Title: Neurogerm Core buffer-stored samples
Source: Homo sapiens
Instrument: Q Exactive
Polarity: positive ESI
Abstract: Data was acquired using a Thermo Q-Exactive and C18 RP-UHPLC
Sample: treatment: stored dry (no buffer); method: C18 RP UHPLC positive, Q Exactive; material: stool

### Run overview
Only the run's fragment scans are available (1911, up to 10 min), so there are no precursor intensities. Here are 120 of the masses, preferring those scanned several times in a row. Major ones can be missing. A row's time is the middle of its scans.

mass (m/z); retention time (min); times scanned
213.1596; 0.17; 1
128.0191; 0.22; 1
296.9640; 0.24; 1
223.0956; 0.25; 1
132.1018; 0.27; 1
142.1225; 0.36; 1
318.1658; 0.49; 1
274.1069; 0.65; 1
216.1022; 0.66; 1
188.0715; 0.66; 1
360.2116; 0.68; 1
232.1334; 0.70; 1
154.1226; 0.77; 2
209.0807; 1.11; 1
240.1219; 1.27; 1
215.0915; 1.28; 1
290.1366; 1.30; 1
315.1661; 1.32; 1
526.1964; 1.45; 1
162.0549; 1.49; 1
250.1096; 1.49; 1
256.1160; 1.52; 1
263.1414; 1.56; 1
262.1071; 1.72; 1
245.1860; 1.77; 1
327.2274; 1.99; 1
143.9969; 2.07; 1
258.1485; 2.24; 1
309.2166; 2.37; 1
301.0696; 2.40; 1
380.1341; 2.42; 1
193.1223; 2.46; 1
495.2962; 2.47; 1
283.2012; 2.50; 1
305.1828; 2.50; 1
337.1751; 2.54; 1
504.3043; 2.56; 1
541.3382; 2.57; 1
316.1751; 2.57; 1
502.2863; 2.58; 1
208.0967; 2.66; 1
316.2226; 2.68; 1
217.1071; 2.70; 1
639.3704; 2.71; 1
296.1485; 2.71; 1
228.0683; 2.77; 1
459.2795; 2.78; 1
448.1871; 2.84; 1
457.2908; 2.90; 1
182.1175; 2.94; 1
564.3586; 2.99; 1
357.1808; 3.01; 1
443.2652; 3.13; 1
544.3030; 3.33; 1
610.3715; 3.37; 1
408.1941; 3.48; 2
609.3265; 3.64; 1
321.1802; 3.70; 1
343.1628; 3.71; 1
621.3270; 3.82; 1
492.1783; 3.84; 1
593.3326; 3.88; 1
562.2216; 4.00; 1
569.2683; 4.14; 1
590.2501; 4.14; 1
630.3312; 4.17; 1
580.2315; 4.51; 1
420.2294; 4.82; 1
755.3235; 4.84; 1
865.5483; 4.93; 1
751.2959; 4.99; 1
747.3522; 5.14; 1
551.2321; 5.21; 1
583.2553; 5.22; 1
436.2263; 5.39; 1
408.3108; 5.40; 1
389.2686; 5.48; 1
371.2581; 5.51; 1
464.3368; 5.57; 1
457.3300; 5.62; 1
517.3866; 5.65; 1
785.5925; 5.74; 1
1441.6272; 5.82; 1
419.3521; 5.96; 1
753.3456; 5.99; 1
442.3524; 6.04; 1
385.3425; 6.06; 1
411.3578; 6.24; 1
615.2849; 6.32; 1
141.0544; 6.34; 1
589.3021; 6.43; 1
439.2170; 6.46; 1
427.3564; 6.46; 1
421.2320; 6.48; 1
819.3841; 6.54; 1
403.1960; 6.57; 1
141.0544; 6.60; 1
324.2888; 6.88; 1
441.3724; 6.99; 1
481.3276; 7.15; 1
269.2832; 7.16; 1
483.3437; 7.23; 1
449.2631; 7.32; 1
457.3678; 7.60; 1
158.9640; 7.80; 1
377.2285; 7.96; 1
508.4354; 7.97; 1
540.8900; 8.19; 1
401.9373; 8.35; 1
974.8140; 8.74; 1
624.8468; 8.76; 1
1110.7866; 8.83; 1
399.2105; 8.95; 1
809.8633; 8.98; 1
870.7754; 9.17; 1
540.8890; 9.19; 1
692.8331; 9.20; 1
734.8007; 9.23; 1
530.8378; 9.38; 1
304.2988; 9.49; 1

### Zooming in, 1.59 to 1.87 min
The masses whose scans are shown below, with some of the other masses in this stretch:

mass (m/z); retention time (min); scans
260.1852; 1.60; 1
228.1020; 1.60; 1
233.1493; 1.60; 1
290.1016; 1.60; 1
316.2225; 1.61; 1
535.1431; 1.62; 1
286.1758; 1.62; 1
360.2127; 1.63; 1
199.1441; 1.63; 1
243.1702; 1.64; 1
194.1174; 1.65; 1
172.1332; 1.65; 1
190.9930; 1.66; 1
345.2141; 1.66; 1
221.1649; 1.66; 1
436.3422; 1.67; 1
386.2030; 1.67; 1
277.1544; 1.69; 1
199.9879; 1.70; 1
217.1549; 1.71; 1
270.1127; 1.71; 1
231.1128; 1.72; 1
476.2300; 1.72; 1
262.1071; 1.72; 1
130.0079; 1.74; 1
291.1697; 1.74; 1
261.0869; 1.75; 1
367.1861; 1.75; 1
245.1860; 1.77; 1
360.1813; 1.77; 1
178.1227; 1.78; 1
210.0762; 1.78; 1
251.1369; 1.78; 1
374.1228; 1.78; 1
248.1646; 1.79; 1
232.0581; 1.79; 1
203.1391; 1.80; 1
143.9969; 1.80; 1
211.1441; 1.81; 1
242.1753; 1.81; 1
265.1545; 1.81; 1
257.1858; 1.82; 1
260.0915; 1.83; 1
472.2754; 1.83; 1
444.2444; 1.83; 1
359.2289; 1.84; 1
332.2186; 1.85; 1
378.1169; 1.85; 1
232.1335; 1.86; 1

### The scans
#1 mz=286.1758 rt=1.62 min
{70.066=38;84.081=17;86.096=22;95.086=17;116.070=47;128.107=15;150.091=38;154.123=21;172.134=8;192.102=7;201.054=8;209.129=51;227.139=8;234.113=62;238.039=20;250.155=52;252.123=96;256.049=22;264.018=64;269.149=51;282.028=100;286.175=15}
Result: Best ion formula, uncertain: C13H24N3O4+. The call may need more than this one scan. Confidence 0.74.
Peak formulas, by exact mass: m/z 286.175 C13H24N3O4+ (precursor); m/z 269.149 C13H21N2O4+ loss of NH3; m/z 250.155 C13H20N3O2+ loss of 2 H2O; m/z 227.139 C11H19N2O3+ loss of C2H5NO; m/z 209.129 C11H17N2O2+ loss of C2H7NO2; m/z 192.102 C11H14NO2+; m/z 172.134 C9H18NO2+; m/z 154.123 C9H16NO+; m/z 150.091 C9H12NO+; m/z 128.107 C7H14NO+; m/z 116.070 C5H10NO2+; m/z 95.086 C7H11+; m/z 86.096 C5H12N+; m/z 84.081 C5H10N+; m/z 70.066 C4H8N+

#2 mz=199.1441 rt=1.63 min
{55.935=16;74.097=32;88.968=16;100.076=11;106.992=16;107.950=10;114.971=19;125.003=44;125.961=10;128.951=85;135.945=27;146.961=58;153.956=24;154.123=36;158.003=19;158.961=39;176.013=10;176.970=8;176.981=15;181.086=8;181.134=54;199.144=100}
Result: Reads as inorganic or metal-containing ion. Confidence 0.80.

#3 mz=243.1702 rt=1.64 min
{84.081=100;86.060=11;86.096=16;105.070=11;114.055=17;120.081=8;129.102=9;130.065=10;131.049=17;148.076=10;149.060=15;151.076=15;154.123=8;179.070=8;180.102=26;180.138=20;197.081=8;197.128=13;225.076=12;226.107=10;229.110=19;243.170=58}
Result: C12H23N2O3+; most likely C12H22N2O3 as [M+H]+. No structure assigned. Confidence 0.82.
Ranked candidates for C12H22N2O3 [M+H]+: 6-amino-2-(hex-2-enoylamino)hexanoic acid, CCCC=CC(=O)NC(CCCCN)C(=O)O (in silico) 0.13; 6-amino-2-(cyclopentanecarbonylamino)hexanoic acid, NCCCCC(NC(=O)C1CCCC1)C(=O)O 0.05; CCC(C)C(NC(=O)C1(N)CCCC1)C(=O)O 0.03; none of these 0.79
Peak formulas, by exact mass: m/z 243.170 C12H23N2O3+ (precursor); m/z 197.128 C10H17N2O2+ loss of C2H6O; m/z 180.138 C11H18NO+ loss of CH5NO2; m/z 180.102 C10H14NO2+; m/z 154.123 C9H16NO+ loss of C3H7NO2; m/z 151.076 C9H11O2+; m/z 148.076 C9H10NO+; m/z 131.049 C9H7O+; m/z 130.065 C9H8N+; m/z 129.102 C6H13N2O+; m/z 120.081 C8H10N+; m/z 114.055 C5H8NO2+; m/z 105.070 C8H9+; m/z 86.096 C5H12N+; m/z 86.060 C4H8NO+; m/z 84.081 C5H10N+

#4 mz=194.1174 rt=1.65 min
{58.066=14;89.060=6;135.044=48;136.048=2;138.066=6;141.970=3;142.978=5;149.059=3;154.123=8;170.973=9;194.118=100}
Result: Composition C11H16NO2+; not identified further. Confidence 0.99.
Ranked candidates: 4-[2-(methylamino)propyl]benzoic acid, CNC(C)Cc1ccc(C(=O)O)cc1 as [M+H]+ 0.06; 3,4-Methylenedioxy-N-methylamphetamine (MDMA), CNC(C)Cc1ccc2c(c1)OCO2 as [M+H]+ 0.06; (4-carboxyphenyl)methyl-trimethylazanium, C[N+](C)(C)Cc1ccc(C(=O)O)cc1 as [M]+ 0.05; none of these 0.83
Peak formulas, by exact mass: m/z 194.118 C11H16NO2+ (precursor); m/z 149.059 C9H9O2+ loss of C2H7N; m/z 135.044 C8H7O2+ loss of C3H9N; m/z 58.066 C3H8N+

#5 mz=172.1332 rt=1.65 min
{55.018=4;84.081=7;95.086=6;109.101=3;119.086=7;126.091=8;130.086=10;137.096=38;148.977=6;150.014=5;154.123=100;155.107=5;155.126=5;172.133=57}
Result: Level 2: gabapentin | C9H17NO2 | [M+H]+ | NCC1(CC(=O)O)CCCCC1.
Peak formulas, by exact mass: m/z 172.133 C9H18NO2+ (precursor); m/z 155.107 C9H15O2+ loss of NH3; m/z 154.123 C9H16NO+ loss of H2O; m/z 137.096 C9H13O+ loss of H2O + NH3; m/z 119.086 C9H11+ loss of 2 H2O + NH3; m/z 109.101 C8H13+ loss of CH5NO2; m/z 95.086 C7H11+ loss of C2H7NO2; m/z 55.018 C3H3O+

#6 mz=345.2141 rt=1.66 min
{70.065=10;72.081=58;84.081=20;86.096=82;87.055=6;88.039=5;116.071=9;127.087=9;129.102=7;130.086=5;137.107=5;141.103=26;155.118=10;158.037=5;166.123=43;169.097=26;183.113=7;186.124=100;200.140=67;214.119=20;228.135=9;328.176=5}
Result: C15H29N4O5+; most likely C15H28N4O5 as [M+H]+. No structure assigned. Confidence 0.98.
Ranked candidates for C15H28N4O5 [M+H]+: Asn-Val-Ile, CCC(C)C(NC(=O)C(NC(=O)C(N)CC(N)=O)C(C)C)C(=O)O 0.16; Asn-Val-Leu, CC(C)CC(NC(=O)C(NC(=O)C(N)CC(N)=O)C(C)C)C(=O)O 0.06; none of these 0.78
Peak formulas, by exact mass: m/z 228.135 C10H18N3O3+; m/z 214.119 C9H16N3O3+; m/z 200.140 C9H18N3O2+; m/z 186.124 C8H16N3O2+; m/z 183.113 C9H15N2O2+; m/z 169.097 C8H13N2O2+; m/z 166.123 C10H16NO+; m/z 155.118 C8H15N2O+; m/z 141.103 C7H13N2O+; m/z 137.107 C8H13N2+; m/z 130.086 C6H12NO2+; m/z 129.102 C6H13N2O+; m/z 127.087 C6H11N2O+; m/z 116.071 C5H10NO2+; m/z 88.039 C3H6NO2+; m/z 87.055 C3H7N2O+; m/z 86.096 C5H12N+; m/z 84.081 C5H10N+; m/z 72.081 C4H10N+; m/z 70.065 C4H8N+

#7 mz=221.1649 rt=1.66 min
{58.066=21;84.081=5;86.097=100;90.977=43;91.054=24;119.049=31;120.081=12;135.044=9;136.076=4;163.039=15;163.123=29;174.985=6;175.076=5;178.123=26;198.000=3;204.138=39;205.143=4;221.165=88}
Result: C13H21N2O+; most likely C13H20N2O as [M+H]+. No structure assigned. Confidence 0.95.
Ranked candidates for C13H20N2O [M+H]+: N-(5-aminopentyl)-2-phenylacetamide, NCCCCCNC(=O)Cc1ccccc1 (in silico) 0.20; none of these 0.80
Peak formulas, by exact mass: m/z 221.165 C13H21N2O+ (precursor); m/z 204.138 C13H18NO+ loss of NH3; m/z 178.123 C11H16NO+ loss of C2H5N; m/z 163.123 C10H15N2+ loss of C3H6O; m/z 120.081 C8H10N+; m/z 119.049 C8H7O+; m/z 91.054 C7H7+; m/z 86.097 C5H12N+; m/z 84.081 C5H10N+; m/z 58.066 C3H8N+

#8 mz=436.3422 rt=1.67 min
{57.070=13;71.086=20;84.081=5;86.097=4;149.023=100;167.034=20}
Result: C26H46NO4+; most likely C26H42O4 as [M+NH4]+. No structure assigned. Confidence 0.98. Class: Benzene and substituted derivatives.
Peak formulas, by exact mass: m/z 167.034 C8H7O4+; m/z 149.023 C8H5O3+; m/z 71.086 C5H11+; m/z 57.070 C4H9+

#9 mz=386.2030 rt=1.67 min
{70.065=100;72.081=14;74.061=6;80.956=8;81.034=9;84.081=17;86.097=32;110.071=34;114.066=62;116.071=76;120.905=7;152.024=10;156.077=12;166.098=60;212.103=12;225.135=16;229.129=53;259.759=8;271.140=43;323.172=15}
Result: Tentative formulas, best first: C16H28N5O6+, score 0.13. Fragments with one fitting formula: 156.077 C6H10N3O2+, 116.071 C5H10NO2+, 114.066 C4H8N3O+, 110.071 C5H8N3+, 86.097 C5H12N+, 84.081 C5H10N+, 81.034 C5H5O+, 74.061 C3H8NO+, 72.081 C4H10N+, 70.065 C4H8N+.

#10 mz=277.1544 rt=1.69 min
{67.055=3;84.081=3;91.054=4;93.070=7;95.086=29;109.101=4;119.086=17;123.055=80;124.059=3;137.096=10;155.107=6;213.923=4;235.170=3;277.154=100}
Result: Composition C15H21N2O3+; not identified further. Confidence 0.98.
Peak formulas, by exact mass: m/z 277.154 C15H21N2O3+ (precursor); m/z 155.107 C9H15O2+; m/z 137.096 C9H13O+; m/z 123.055 C6H7N2O+; m/z 119.086 C9H11+; m/z 109.101 C8H13+; m/z 95.086 C7H11+; m/z 93.070 C7H9+; m/z 91.054 C7H7+

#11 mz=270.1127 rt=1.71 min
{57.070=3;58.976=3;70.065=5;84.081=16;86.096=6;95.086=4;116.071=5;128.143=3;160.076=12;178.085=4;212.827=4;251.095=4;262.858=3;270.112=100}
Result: Tentative formulas, best first: C16H16NO3+, score 0.84. Top candidate: [M+H]+ of C16H15NO3. Assuming C16H16NO3+: fragment formulas: 160.076 C10H10NO+, 116.071 C5H10NO2+, 95.086 C7H11+, 84.081 C5H10N+, 70.065 C4H8N+, 57.070 C4H9+.

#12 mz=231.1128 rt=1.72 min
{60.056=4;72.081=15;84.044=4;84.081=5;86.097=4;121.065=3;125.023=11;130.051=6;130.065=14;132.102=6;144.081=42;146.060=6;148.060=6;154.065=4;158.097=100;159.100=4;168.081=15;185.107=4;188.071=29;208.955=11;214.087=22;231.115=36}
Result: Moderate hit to Tetrahydroharman-3-carboxylic acid, CC1NC(C(=O)O)Cc2c1[nH]c1ccccc21; C13H14N2O2 as [M+H]+. The formula is firmer than the structure.
Peak formulas, by exact mass: m/z 231.115 C13H15N2O2+ (precursor); m/z 214.087 C13H12NO2+ loss of NH3; m/z 188.071 C11H10NO2+ loss of C2H5N; m/z 185.107 C12H13N2+ loss of CH2O2; m/z 168.081 C12H10N+ loss of CH5NO2; m/z 158.097 C11H12N+ loss of C2H3NO2; m/z 154.065 C11H8N+ loss of C2H7NO2; m/z 146.060 C9H8NO+ loss of C4H7NO; m/z 144.081 C10H10N+ loss of C3H5NO2; m/z 130.065 C9H8N+

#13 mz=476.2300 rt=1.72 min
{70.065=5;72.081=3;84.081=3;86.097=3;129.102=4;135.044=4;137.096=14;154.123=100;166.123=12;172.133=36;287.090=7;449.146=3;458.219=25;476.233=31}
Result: Precursor loses H2O to 458.219. Fragments with one fitting formula: 166.123 C10H16NO+, 154.123 C9H16NO+, 137.096 C9H13O+, 70.065 C4H8N+.

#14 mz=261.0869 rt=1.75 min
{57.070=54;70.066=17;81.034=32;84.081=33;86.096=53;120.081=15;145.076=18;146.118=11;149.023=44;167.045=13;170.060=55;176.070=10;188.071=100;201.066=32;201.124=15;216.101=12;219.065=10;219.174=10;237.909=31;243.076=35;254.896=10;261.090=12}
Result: C13H13N2O4+; most likely C13H12N2O4 as [M+H]+. No structure assigned. Confidence 0.76.
Ranked candidates for C13H12N2O4 [M+H]+: O=C(O)C1Cc2c([nH]c3ccccc23)C(C(=O)O)N1 0.32; none of these 0.68
Peak formulas, by exact mass: m/z 261.090 C13H13N2O4+ (precursor); m/z 243.076 C13H11N2O3+ loss of H2O; m/z 219.065 C12H11O4+ loss of CH2N2; m/z 201.066 C11H9N2O2+ loss of C2H4O2; m/z 188.071 C11H10NO2+ loss of C2H3NO2; m/z 176.070 C10H10NO2+ loss of C3H3NO2; m/z 170.060 C11H8NO+ loss of C2H5NO3; m/z 167.045 C7H7N2O3+ loss of C6H6O; m/z 149.023 C8H5O3+; m/z 145.076 C9H9N2+; m/z 120.081 C8H10N+; m/z 81.034 C5H5O+; m/z 70.066 C4H8N+

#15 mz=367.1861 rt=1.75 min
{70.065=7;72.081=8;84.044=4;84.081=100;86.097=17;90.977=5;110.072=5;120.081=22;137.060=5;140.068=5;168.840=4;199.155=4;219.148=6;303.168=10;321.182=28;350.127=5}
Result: Formula C18H26N2O6 ([M+H]+), rings plus double bonds: 7. No structure assigned.
Peak formulas, by exact mass: m/z 321.182 C17H25N2O4+ loss of CH2O2; m/z 219.148 C13H19N2O+; m/z 137.060 C8H9O2+; m/z 120.081 C8H10N+; m/z 86.097 C5H12N+; m/z 84.081 C5H10N+; m/z 72.081 C4H10N+; m/z 70.065 C4H8N+

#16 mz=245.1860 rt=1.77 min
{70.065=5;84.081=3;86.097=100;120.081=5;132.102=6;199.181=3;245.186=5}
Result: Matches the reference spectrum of Leucylleucine. Formula C12H24N2O3, ion [M+H]+, structure CC(C)CC(N)C(=O)NC(CC(C)C)C(=O)O. Could also be H-Leu-Ile-OH (CCC(C)C(NC(=O)C(N)CC(C)C)C(=O)O).
Peak formulas, by exact mass: m/z 245.186 C12H25N2O3+ (precursor); m/z 199.181 C11H23N2O+ loss of CH2O2; m/z 132.102 C6H14NO2+; m/z 120.081 C8H10N+; m/z 86.097 C5H12N+; m/z 84.081 C5H10N+; m/z 70.065 C4H8N+

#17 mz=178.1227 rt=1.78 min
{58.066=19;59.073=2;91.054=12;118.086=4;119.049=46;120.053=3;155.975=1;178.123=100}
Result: Composition C11H16NO+; not identified further. Confidence 1.00.
Ranked candidates for C11H16NO [M]+: (3-formylphenyl)methyl-trimethylazanium, C[N+](C)(C)Cc1cccc(C=O)c1 0.34; (2-formylphenyl)methyl-trimethylazanium, C[N+](C)(C)Cc1ccccc1C=O 0.27; trimethyl(phenacyl)azanium, C[N+](C)(C)CC(=O)c1ccccc1 0.16; (4-formylphenyl)methyl-trimethylazanium, C[N+](C)(C)Cc1ccc(C=O)cc1 0.04; none of these 0.19
Peak formulas, by exact mass: m/z 178.123 C11H16NO+ (precursor); m/z 119.049 C8H7O+ loss of C3H9N; m/z 91.054 C7H7+ loss of C4H9NO; m/z 58.066 C3H8N+

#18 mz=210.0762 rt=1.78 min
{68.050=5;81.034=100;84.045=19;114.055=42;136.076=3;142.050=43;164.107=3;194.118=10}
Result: [M+H]+ of C10H11NO4; best candidate, uncertain: 1-(furan-2-ylmethyl)-5-oxopyrrolidine-2-carboxylic acid, O=C(O)C1CCC(=O)N1Cc1ccco1. Confidence 0.63.
Ranked candidates for C10H11NO4 [M+H]+: 1-(furan-2-ylmethyl)-5-oxopyrrolidine-2-carboxylic acid, O=C(O)C1CCC(=O)N1Cc1ccco1 0.63; 1-(2-furylmethyl)-5-oxopyrrolidine-3-carboxylic acid, O=C(O)C1CC(=O)N(Cc2ccco2)C1 0.06; 5-oxo-1-(2H-pyran-2-yl)pyrrolidine-2-carboxylic acid, O=C(O)C1CCC(=O)N1C1C=CC=CO1 0.03; none of these 0.28
Peak formulas, by exact mass: m/z 142.050 C6H8NO3+ loss of C4H4O; m/z 114.055 C5H8NO2+ loss of C5H4O2; m/z 84.045 C4H6NO+; m/z 81.034 C5H5O+; m/z 68.050 C4H6N+

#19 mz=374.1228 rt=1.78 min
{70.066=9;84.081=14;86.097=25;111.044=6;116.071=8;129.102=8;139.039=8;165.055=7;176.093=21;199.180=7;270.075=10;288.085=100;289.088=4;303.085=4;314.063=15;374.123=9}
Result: Fragments with one fitting formula: 139.039 C7H7O3+, 129.102 C6H13N2O+, 116.071 C5H10NO2+, 111.044 C6H7O2+, 86.097 C5H12N+, 84.081 C5H10N+, 70.066 C4H8N+.

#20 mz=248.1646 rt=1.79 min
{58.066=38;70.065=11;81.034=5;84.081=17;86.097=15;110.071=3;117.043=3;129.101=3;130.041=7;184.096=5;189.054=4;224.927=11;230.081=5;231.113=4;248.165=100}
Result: Composition C15H22NO2+; not identified further. Confidence 0.99.
Peak formulas, by exact mass: m/z 248.165 C15H22NO2+ (precursor); m/z 130.041 C9H6O+•; m/z 86.097 C5H12N+; m/z 84.081 C5H10N+; m/z 81.034 C5H5O+; m/z 70.065 C4H8N+; m/z 58.066 C3H8N+

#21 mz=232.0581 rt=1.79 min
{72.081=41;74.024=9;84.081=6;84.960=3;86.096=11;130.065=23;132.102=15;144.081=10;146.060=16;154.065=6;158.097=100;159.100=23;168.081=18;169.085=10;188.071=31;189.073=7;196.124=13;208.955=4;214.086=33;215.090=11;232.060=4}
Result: Elutes with scan 18, and the two masses fit one molecule, C10H11NO4, as [M+H]+ there and [M+Na]+ here. That would make the ion C10H11NNaO4+.

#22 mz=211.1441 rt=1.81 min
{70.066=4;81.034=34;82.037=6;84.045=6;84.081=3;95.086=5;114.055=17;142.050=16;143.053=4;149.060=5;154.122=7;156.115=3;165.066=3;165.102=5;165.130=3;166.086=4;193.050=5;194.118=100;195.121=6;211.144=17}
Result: C11H19N2O2+; most likely C11H18N2O2 as [M+H]+. No structure assigned. Confidence 0.74.
Peak formulas, by exact mass: m/z 211.144 C11H19N2O2+ (precursor); m/z 194.118 C11H16NO2+ loss of NH3; m/z 165.102 C9H13N2O+ loss of C2H6O; m/z 154.122 C9H16NO+ loss of C2H3NO; m/z 114.055 C5H8NO2+ loss of C6H11N; m/z 95.086 C7H11+; m/z 84.045 C4H6NO+; m/z 81.034 C5H5O+

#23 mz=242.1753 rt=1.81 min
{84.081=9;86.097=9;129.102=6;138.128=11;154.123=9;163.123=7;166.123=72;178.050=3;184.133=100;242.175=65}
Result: C13H24NO3+; most likely C13H23NO3 as [M+H]+. No structure assigned. Confidence 0.94.
Peak formulas, by exact mass: m/z 242.175 C13H24NO3+ (precursor); m/z 184.133 C10H18NO2+ loss of C3H6O; m/z 166.123 C10H16NO+ loss of C3H8O2; m/z 154.123 C9H16NO+ loss of C4H8O2; m/z 138.128 C9H16N+; m/z 86.097 C5H12N+; m/z 84.081 C5H10N+

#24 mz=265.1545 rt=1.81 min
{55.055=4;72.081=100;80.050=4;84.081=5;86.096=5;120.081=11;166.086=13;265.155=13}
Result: Level 2: Valylphenylalanine | C14H20N2O3 | [M+H]+ | CC(C)C(N)C(=O)NC(Cc1ccccc1)C(=O)O.
Peak formulas, by exact mass: m/z 265.155 C14H21N2O3+ (precursor); m/z 166.086 C9H12NO2+ from *NC(Cc1ccccc1)C(=O)O; m/z 120.081 C8H10N+ phenylalanine immonium; m/z 86.096 C5H12N+; m/z 84.081 C5H10N+; m/z 72.081 C4H10N+ valine immonium; m/z 55.055 C4H7+

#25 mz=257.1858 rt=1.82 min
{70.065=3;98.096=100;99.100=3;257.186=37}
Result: C13H25N2O3+; most likely C13H24N2O3 as [M+H]+. No structure assigned. Confidence 0.98. Class: Carboxylic acids and derivatives.
Peak formulas, by exact mass: m/z 257.186 C13H25N2O3+ (precursor); m/z 98.096 C6H12N+

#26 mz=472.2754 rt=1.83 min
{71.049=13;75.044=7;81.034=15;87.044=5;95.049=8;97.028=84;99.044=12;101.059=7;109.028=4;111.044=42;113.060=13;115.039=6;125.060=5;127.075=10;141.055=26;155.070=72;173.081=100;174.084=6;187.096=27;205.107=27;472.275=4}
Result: Composition C20H42NO11+; not identified further. Confidence 0.96. Class: Organooxygen compounds.
Peak formulas, by exact mass: m/z 472.275 C20H42NO11+ (precursor); m/z 205.107 C9H17O5+; m/z 187.096 C9H15O4+; m/z 173.081 C8H13O4+; m/z 155.070 C8H11O3+; m/z 141.055 C7H9O3+; m/z 127.075 C7H11O2+; m/z 125.060 C7H9O2+; m/z 115.039 C5H7O3+; m/z 113.060 C6H9O2+; m/z 111.044 C6H7O2+; m/z 101.059 C5H9O2+; m/z 99.044 C5H7O2+; m/z 97.028 C5H5O2+; m/z 95.049 C6H7O+; m/z 87.044 C4H7O2+; m/z 81.034 C5H5O+; m/z 75.044 C3H7O2+; m/z 71.049 C4H7O+

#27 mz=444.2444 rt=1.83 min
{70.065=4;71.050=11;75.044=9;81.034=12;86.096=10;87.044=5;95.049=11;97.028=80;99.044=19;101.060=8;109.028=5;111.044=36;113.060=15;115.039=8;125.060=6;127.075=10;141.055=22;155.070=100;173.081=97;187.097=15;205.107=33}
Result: C18H38NO11+; most likely C18H34O11 as [M+NH4]+. No structure assigned. Confidence 0.95.
Ranked candidates for C18H34O11 [M+NH4]+: COCC1OC(OC2C(COC)OC(O)C(OC)C2OC)C(OC)C(OC)C1O 0.27; COCC1OC(OC2C(CO)OC(O)C(OC)C2OC)C(OC)C(OC)C1OC 0.06; none of these 0.67
Peak formulas, by exact mass: m/z 205.107 C9H17O5+; m/z 187.097 C9H15O4+; m/z 173.081 C8H13O4+; m/z 155.070 C8H11O3+; m/z 141.055 C7H9O3+; m/z 127.075 C7H11O2+; m/z 125.060 C7H9O2+; m/z 115.039 C5H7O3+; m/z 113.060 C6H9O2+; m/z 111.044 C6H7O2+; m/z 109.028 C6H5O2+; m/z 101.060 C5H9O2+; m/z 99.044 C5H7O2+; m/z 97.028 C5H5O2+; m/z 95.049 C6H7O+; m/z 87.044 C4H7O2+; m/z 81.034 C5H5O+; m/z 75.044 C3H7O2+; m/z 71.050 C4H7O+

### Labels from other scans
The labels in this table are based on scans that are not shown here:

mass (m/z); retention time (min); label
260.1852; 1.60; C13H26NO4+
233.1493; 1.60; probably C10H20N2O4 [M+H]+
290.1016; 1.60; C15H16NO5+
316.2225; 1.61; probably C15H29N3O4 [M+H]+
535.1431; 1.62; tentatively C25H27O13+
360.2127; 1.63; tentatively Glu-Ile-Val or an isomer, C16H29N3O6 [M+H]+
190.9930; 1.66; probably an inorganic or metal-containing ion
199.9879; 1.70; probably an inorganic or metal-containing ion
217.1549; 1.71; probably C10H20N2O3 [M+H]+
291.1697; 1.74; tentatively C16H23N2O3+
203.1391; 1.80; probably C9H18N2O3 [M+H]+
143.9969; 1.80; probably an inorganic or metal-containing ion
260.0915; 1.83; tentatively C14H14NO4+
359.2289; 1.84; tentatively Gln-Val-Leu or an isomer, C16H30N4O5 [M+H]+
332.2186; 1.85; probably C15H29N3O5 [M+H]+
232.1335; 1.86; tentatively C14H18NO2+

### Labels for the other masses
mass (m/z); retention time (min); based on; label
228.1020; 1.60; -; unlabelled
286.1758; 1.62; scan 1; tentatively C13H24N3O4+
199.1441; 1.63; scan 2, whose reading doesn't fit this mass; unlabelled
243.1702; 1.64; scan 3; probably C12H22N2O3 [M+H]+
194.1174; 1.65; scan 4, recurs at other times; C11H16NO2+ (perhaps background, or a peak's tail)
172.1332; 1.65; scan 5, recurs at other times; putatively gabapentin, C9H17NO2 [M+H]+ (perhaps background, or a peak's tail)
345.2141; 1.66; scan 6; probably C15H28N4O5 [M+H]+
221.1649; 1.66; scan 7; probably C13H20N2O [M+H]+
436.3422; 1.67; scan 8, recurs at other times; probably C26H42O4 [M+NH4]+ (perhaps background, or a peak's tail)
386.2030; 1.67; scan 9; unlabelled
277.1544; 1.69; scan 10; C15H21N2O3+
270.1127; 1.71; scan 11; unlabelled
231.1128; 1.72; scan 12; tentatively Tetrahydroharman-3-carboxylic acid or an isomer, C13H14N2O2 [M+H]+
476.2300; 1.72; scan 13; unlabelled
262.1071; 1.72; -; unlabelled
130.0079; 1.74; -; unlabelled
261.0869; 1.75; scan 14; probably C13H12N2O4 [M+H]+
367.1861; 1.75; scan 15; probably C18H26N2O6 [M+H]+
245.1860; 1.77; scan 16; putatively Leucylleucine or an isomer, C12H24N2O3 [M+H]+
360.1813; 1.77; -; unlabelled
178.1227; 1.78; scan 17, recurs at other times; C11H16NO+ (perhaps background, or a peak's tail)
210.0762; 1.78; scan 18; tentatively 1-(furan-2-ylmethyl)-5-oxopyrrolidine-2-carboxylic acid, C10H11NO4 [M+H]+
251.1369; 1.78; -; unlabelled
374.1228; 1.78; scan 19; unlabelled
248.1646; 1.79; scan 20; C15H22NO2+
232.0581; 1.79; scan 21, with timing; probably [M+Na]+ of the molecule that gives 210.0762 (C10H11NO4)
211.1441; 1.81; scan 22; probably C11H18N2O2 [M+H]+
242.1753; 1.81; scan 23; probably C13H23NO3 [M+H]+
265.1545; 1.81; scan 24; putatively Valylphenylalanine, C14H20N2O3 [M+H]+
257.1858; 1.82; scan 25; probably C13H24N2O3 [M+H]+
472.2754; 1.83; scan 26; C20H42NO11+
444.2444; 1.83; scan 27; probably C18H34O11 [M+NH4]+
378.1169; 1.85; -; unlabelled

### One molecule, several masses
- At 1.78 min, 2 masses probably come from one molecule, tentatively 1-(furan-2-ylmethyl)-5-oxopyrrolidine-2-carboxylic acid (C10H11NO4): 210.0762 [M+H]+ and 232.0581 [M+Na]+.